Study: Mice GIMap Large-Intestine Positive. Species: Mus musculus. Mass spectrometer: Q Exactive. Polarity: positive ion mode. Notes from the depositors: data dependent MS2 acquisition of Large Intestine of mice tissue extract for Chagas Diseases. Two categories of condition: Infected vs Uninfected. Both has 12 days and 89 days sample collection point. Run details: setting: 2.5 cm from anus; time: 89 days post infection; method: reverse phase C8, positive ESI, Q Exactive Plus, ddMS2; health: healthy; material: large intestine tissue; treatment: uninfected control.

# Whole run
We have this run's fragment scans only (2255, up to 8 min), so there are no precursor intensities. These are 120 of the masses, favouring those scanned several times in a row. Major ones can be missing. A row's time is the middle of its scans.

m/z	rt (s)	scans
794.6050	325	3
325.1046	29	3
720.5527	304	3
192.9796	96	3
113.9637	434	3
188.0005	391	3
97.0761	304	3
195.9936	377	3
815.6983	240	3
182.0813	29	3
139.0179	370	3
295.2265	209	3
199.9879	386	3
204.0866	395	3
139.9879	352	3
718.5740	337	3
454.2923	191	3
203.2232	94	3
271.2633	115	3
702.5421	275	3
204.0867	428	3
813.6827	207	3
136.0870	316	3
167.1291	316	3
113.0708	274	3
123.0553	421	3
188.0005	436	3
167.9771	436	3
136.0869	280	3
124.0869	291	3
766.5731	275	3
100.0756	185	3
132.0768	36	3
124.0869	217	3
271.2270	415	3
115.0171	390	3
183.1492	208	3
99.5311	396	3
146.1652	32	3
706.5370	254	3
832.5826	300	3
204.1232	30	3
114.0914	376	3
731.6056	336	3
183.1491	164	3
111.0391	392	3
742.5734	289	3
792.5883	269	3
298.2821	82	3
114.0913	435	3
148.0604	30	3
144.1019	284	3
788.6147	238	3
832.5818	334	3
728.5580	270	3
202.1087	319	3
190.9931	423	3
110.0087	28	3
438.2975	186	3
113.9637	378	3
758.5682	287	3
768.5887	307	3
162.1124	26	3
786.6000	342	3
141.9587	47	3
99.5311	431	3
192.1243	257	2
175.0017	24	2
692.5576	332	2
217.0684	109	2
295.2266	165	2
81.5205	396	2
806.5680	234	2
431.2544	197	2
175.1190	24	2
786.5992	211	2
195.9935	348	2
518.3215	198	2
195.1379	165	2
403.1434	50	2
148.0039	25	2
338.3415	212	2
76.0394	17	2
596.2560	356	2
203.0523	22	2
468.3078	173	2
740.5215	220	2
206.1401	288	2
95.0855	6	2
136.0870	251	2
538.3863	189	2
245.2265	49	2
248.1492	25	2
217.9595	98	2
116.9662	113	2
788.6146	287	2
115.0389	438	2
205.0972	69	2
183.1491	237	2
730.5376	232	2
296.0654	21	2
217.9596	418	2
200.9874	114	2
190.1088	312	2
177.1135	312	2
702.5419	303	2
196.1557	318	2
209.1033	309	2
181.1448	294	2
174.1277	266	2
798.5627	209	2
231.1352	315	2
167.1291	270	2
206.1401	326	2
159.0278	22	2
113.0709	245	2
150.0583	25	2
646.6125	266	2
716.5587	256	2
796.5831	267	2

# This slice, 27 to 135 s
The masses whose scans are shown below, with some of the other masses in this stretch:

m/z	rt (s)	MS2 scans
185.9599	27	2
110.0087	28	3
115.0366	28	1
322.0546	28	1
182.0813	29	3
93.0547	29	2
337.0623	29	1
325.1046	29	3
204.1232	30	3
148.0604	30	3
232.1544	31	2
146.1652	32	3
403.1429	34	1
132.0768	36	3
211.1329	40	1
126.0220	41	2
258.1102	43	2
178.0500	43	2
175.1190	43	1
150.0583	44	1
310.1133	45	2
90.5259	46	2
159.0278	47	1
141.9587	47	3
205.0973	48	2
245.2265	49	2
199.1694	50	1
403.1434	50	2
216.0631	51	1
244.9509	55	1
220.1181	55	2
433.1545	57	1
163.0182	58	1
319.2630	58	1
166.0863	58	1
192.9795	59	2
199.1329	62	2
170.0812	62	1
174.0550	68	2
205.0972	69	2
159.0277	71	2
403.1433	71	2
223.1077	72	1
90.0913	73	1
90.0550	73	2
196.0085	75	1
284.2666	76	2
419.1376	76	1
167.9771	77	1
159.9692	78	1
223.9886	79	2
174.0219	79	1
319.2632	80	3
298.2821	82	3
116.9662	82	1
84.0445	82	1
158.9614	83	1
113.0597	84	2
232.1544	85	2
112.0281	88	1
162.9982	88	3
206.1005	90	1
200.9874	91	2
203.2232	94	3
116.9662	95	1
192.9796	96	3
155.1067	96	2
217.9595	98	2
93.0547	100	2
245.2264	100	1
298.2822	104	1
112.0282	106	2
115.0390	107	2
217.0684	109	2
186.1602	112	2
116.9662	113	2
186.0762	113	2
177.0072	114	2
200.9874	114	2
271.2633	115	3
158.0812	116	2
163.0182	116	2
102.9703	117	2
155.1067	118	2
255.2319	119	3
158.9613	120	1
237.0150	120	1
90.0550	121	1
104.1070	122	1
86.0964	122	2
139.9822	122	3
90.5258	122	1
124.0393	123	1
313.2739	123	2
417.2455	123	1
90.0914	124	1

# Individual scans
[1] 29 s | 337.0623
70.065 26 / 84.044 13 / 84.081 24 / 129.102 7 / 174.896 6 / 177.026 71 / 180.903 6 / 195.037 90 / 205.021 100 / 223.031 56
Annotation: Neutral losses: C5H8O4 to 205.021. Small ions: 129.102 C6H13N2O+, 84.081 C5H10N+, 84.044 C4H6NO+, 70.065 C4H8N+. Formula candidates: C9H13N4O10+ 0.47. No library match.

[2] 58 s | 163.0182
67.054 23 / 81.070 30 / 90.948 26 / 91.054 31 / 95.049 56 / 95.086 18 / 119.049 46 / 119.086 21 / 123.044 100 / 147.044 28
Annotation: No confident formula. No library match.

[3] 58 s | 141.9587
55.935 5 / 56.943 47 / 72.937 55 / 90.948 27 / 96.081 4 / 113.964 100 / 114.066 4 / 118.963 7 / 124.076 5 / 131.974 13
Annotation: Likely inorganic or metal-containing ion. Confidence 0.80.

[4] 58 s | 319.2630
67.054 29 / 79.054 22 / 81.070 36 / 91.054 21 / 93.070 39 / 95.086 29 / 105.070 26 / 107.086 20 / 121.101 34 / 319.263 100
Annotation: Small ions: 121.101 C9H13+, 107.086 C8H11+, 105.070 C8H9+, 95.086 C7H11+, 93.070 C7H9+, 91.054 C7H7+, 81.070 C6H9+, 79.054 C6H7+, 67.054 C5H7+. No confident formula. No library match.

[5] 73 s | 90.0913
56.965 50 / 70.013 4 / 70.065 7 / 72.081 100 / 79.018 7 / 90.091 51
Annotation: [M+H]+ of C4H11NO; a weak lead is Dimethylethanolamine, CN(C)CCO or something close to it. Confidence 0.51. Class: Organonitrogen compounds.
Peak assignments: 90.091 precursor | 72.081 C4H10N+ (loss of H2O)
Chance of each structure for C4H11NO [M+H]+: 49% Dimethylethanolamine, CN(C)CCO | 51% other

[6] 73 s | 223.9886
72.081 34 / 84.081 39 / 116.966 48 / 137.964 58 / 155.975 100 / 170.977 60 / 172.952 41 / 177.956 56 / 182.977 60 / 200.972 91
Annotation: Likely inorganic or metal-containing ion. Confidence 0.80.

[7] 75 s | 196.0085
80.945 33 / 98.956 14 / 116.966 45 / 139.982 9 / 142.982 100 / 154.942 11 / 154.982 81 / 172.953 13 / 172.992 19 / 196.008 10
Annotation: Likely inorganic or metal-containing ion. Confidence 0.80.

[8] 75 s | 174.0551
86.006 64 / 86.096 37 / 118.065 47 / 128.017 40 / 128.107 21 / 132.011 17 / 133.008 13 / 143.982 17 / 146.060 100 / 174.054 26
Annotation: Composition C10H8NO2+; not identified further.

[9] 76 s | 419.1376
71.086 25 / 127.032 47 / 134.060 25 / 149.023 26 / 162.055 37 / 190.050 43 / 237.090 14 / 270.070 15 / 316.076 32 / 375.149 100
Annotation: Neutral losses: CO2 to 375.149. Small ions: 71.086 C5H11+. Formula candidates: C19H23N4O5S+ 0.15. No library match.

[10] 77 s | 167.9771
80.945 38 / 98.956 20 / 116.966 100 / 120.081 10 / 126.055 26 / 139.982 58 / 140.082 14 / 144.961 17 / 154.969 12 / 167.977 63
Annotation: Likely inorganic or metal-containing ion. This scan alone may not settle the call. Confidence 0.78.

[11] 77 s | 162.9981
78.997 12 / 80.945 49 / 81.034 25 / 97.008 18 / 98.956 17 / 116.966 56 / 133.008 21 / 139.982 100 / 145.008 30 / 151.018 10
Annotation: Likely inorganic or metal-containing ion. This scan alone may not settle the call. Confidence 0.78.

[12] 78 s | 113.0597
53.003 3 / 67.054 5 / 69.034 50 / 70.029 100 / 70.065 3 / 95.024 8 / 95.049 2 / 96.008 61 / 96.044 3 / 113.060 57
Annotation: Likely formula C6H8O2 ([M+H]+, ion C6H9O2+).

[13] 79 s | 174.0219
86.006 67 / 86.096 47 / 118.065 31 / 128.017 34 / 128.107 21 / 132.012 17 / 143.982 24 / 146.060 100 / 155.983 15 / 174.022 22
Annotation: Best ion formula, uncertain: C6H8NO3S+. Some main peaks are unassigned, so the spectrum may be mixed.

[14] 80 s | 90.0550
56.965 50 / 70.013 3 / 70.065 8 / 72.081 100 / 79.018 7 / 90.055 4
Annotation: Composition C3H8NO2+; not identified further. Some main peaks are unassigned, so the spectrum may be mixed.

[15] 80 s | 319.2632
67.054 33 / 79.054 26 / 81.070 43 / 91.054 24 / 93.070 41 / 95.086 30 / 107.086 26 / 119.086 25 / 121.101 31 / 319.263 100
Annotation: Small ions: 121.101 C9H13+, 119.086 C9H11+, 107.086 C8H11+, 95.086 C7H11+, 93.070 C7H9+, 91.054 C7H7+, 81.070 C6H9+, 79.054 C6H7+, 67.054 C5H7+. No confident formula. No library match.

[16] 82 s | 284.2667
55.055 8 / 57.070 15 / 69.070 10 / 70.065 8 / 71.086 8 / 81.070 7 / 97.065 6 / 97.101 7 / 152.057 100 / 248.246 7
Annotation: Composition C18H35O2+; not identified further. What was isolated is the M+1 isotope of that ion.

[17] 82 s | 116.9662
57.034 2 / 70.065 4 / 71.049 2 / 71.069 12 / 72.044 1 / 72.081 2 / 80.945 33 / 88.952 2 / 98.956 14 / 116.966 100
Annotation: Neutral losses: H2O to 98.956, 2 H2O to 80.945. No confident formula. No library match.

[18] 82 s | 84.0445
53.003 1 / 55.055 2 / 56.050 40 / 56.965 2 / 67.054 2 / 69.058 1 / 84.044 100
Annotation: Likely formula C4H5NO ([M+H]+, ion C4H6NO+). This scan alone may not settle the call. Confidence 0.75.
Peak assignments: 84.044 precursor | 56.050 C3H6N+ (loss of CO)

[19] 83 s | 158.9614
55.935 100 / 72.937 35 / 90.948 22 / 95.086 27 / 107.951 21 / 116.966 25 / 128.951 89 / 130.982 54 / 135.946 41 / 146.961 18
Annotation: Likely salt cluster ion. Confidence 0.80.

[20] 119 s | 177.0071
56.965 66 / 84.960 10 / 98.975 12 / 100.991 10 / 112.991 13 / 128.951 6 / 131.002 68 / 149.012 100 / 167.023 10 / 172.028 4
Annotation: Reads as calcium adduct ion (CaC4H9O5+). Confidence 0.95.

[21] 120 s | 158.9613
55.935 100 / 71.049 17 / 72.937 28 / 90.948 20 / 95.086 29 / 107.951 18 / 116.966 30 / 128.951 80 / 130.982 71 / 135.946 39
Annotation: Likely salt cluster ion. Confidence 0.80.

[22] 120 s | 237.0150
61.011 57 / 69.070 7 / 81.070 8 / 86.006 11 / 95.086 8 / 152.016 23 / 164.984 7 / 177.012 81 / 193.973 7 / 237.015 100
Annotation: Tentatively 2-(4,5-dihydro-1,3-thiazol-2-yl)-1,3-benzothiazol-6-ol, Oc1ccc2nc(C3=NCCS3)sc2c1 (C10H8N2OS2, [M+H]+). Confidence 0.52. Class: Benzothiazoles.
Peak assignments: 237.015 precursor | 177.012 C8H5N2OS+ (loss of C2H4S) | 152.016 C7H6NOS+ (loss of C3H3NS) | 86.006 C3H4NS+ | 61.011 C2H5S+
Chance of each structure for C10H8N2OS2 [M+H]+: 52% 2-(4,5-dihydro-1,3-thiazol-2-yl)-1,3-benzothiazol-6-ol, Oc1ccc2nc(C3=NCCS3)sc2c1 | 4% 2-(4,5-dihydro-1,3-thiazol-2-yl)-1,2-benzothiazol-3-one, O=c1c2ccccc2sn1C1=NCCS1 | 4% 2-(4,5-dihydro-1,3-thiazol-2-yl)-1,3-benzothiazol-4-ol, Oc1cccc2sc(C3=NCCS3)nc12 | 40% other

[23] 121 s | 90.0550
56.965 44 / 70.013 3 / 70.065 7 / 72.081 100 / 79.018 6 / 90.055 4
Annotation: Composition C3H8NO2+; not identified further. Some main peaks are unassigned, so the spectrum may be mixed.

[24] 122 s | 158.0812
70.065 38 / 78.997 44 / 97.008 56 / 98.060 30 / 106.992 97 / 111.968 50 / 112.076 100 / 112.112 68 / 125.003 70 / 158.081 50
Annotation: Composition C7H12NO3+; not identified further.

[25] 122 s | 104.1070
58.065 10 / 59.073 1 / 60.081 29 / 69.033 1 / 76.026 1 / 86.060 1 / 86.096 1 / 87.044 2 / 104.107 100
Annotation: [M]+ of C5H14NO, probably Choline, C[N+](C)(C)CCO. Confidence 0.77. Class: Organonitrogen compounds.
Peak assignments: 104.107 precursor | 60.081 C3H10N+ protonated trimethylamine | 58.065 C3H8N+ dimethyliminium
Chance of each structure for C5H14NO [M]+: 77% Choline, C[N+](C)(C)CCO | 23% other

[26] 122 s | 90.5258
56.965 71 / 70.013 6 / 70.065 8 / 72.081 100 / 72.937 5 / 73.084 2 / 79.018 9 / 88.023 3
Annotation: No confident formula. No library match.

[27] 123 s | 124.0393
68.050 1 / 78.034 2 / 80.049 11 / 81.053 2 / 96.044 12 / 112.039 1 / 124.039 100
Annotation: Likely nicotinic acid, O=C(O)c1cccnc1 or a close isomer (C6H5NO2, [M+H]+). Confidence 0.75. Class: Pyridines and derivatives.
Peak assignments: 124.039 precursor | 96.044 C5H6NO+ (loss of CO) | 80.049 C5H6N+ (loss of CO2) | 78.034 C5H4N+ (loss of CH2O2) | 68.050 C4H6N+ (loss of C2O2)
Chance of each structure for C6H5NO2 [M+H]+: 38% nicotinic acid, O=C(O)c1cccnc1 | 7% Isonicotinic acid, O=C(O)c1ccncc1 | 3% 1,4-dihydrofuro[3,4-b]pyrrol-6-one, O=C1OCc2cc[nH]c21 | 52% other

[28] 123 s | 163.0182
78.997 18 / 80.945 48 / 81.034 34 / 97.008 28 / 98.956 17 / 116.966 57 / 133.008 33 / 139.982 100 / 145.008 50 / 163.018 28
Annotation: Neutral losses: H2O to 145.008, CH2O to 133.008. No confident formula. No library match.

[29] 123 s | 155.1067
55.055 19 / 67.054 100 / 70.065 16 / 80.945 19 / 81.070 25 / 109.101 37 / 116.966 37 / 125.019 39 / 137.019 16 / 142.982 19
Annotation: Neutral losses: CH2O2 to 109.101. Small ions: 109.101 C8H13+, 81.070 C6H9+, 67.054 C5H7+, 55.055 C4H7+. No confident formula. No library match.

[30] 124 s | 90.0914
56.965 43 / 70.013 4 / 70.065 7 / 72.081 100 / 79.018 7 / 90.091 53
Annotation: [M+H]+ of C4H11NO; a weak lead is Dimethylethanolamine, CN(C)CCO or something close to it. Confidence 0.51. Class: Organonitrogen compounds.
Peak assignments: 90.091 precursor | 72.081 C4H10N+ (loss of H2O)
Chance of each structure for C4H11NO [M+H]+: 49% Dimethylethanolamine, CN(C)CCO | 51% other

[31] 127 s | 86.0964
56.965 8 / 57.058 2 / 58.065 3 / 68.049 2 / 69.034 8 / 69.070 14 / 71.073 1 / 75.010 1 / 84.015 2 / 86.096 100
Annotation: Likely formula C5H11N ([M+H]+, ion C5H12N+). Confidence 0.80.
Peak assignments: 86.096 precursor | 69.070 C5H9+ (loss of NH3) | 58.065 C3H8N+ (loss of C2H4)
Chance of each structure for C5H11N [M+H]+: 7% pentan-2-imine, CCCC(C)=N | 6% Piperidine, C1CCNCC1 | 3% 2-methylbutan-1-imine, CCC(C)C=N | 84% other

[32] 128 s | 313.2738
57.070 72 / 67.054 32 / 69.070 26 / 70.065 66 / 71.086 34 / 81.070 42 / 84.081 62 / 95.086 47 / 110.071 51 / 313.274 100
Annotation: Small ions: 110.071 C5H8N3+, 95.086 C7H11+, 84.081 C5H10N+, 81.070 C6H9+, 71.086 C5H11+, 70.065 C4H8N+, 69.070 C5H9+, 67.054 C5H7+, 57.070 C4H9+. No confident formula. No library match.

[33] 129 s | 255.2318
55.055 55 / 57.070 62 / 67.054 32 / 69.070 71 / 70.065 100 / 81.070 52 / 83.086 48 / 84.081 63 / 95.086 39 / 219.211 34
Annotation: Neutral losses: 2 H2O to 219.211. Small ions: 95.086 C7H11+, 83.086 C6H11+, 81.070 C6H9+, 69.070 C5H9+, 67.054 C5H7+, 57.070 C4H9+, 55.055 C4H7+. No confident formula. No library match.

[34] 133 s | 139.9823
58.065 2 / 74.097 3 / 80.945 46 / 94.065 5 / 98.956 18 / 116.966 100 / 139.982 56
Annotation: Likely inorganic or metal-containing ion. Confidence 0.80.

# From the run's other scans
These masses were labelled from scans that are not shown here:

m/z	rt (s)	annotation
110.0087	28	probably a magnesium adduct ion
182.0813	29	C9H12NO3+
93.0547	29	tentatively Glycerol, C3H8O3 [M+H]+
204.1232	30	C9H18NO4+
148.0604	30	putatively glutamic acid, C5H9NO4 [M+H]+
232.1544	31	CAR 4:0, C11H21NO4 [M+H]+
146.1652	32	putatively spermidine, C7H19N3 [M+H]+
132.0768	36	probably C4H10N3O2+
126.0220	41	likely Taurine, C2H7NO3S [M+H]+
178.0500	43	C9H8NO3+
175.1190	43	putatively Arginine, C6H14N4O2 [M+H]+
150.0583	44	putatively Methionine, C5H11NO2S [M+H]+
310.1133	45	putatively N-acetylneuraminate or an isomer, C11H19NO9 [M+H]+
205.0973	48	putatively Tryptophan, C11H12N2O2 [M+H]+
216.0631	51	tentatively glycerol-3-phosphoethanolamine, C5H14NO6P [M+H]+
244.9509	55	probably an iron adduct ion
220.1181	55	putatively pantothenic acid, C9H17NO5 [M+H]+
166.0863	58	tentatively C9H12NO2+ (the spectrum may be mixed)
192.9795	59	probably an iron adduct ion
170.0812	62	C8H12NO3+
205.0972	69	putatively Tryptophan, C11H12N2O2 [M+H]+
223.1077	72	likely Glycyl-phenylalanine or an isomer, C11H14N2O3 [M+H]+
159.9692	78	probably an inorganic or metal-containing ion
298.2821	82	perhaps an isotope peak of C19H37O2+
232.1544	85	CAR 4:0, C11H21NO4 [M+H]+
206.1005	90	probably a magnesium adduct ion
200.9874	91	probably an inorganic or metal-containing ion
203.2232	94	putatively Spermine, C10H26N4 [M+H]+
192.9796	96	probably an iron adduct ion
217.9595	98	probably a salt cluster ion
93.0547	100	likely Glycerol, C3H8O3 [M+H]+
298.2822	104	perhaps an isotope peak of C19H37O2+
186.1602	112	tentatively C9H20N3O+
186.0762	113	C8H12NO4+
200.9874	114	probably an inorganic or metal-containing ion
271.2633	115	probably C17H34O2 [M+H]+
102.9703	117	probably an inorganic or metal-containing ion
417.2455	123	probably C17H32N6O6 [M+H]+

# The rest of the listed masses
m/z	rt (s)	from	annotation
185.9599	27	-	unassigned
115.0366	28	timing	probably [M+Na]+ of the molecule that gives 93.0547 (tentatively Glycerol)
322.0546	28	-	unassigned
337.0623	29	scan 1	unassigned
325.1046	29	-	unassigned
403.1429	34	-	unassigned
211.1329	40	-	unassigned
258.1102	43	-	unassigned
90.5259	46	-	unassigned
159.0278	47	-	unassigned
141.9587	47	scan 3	probably an inorganic or metal-containing ion
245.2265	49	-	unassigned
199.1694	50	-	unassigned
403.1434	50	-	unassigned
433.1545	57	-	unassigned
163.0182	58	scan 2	unassigned
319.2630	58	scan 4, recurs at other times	unassigned (perhaps background, or a peak's tail)
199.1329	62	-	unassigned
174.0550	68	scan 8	probably C10H8NO2+
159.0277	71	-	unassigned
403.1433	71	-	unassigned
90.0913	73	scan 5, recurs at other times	tentatively Dimethylethanolamine or an isomer, C4H11NO [M+H]+ (perhaps background, or a peak's tail)
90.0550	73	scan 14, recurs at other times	probably C3H8NO2+ (the spectrum may be mixed) (perhaps background, or a peak's tail)
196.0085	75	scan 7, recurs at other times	probably an inorganic or metal-containing ion (perhaps background, or a peak's tail)
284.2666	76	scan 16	perhaps an isotope peak of C18H35O2+
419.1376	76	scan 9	unassigned
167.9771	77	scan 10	probably an inorganic or metal-containing ion
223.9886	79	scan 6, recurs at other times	probably an inorganic or metal-containing ion (perhaps background, or a peak's tail)
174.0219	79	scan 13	tentatively C6H8NO3S+ (the spectrum may be mixed)
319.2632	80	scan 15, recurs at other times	unassigned (perhaps background, or a peak's tail)
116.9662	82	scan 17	unassigned
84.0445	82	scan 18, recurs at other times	probably C4H5NO [M+H]+ (perhaps background, or a peak's tail)
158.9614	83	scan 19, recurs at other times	probably a salt cluster ion (perhaps background, or a peak's tail)
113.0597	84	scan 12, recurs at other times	probably C6H8O2 [M+H]+ (perhaps background, or a peak's tail)
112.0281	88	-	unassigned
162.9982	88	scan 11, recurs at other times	probably an inorganic or metal-containing ion (perhaps background, or a peak's tail)
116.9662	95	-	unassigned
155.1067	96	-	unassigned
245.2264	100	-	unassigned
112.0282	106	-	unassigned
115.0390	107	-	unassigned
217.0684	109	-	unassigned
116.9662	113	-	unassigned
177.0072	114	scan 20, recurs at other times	probably a calcium adduct ion (perhaps background, or a peak's tail)
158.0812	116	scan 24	probably C7H12NO3+
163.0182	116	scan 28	unassigned
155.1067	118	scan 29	unassigned
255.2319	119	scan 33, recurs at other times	unassigned (perhaps background, or a peak's tail)
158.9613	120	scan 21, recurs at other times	probably a salt cluster ion (perhaps background, or a peak's tail)
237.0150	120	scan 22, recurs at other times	tentatively 2-(4,5-dihydro-1,3-thiazol-2-yl)-1,3-benzothiazol-6-ol, C10H8N2OS2 [M+H]+ (perhaps background, or a peak's tail)
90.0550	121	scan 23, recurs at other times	probably C3H8NO2+ (the spectrum may be mixed) (perhaps background, or a peak's tail)
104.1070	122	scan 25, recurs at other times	likely Choline, C5H14NO [M]+ (perhaps background, or a peak's tail)
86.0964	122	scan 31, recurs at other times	probably C5H11N [M+H]+ (perhaps background, or a peak's tail)
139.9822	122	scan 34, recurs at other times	probably an inorganic or metal-containing ion (perhaps background, or a peak's tail)
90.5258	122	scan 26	unassigned
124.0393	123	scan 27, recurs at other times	likely nicotinic acid or an isomer, C6H5NO2 [M+H]+ (perhaps background, or a peak's tail)
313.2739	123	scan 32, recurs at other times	unassigned (perhaps background, or a peak's tail)
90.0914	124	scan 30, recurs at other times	tentatively Dimethylethanolamine or an isomer, C4H11NO [M+H]+ (perhaps background, or a peak's tail)

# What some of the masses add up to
- At 29 s, 2 masses probably come from one molecule, tentatively Glycerol (C3H8O3): 93.0547 [M+H]+ and 115.0366 [M+Na]+.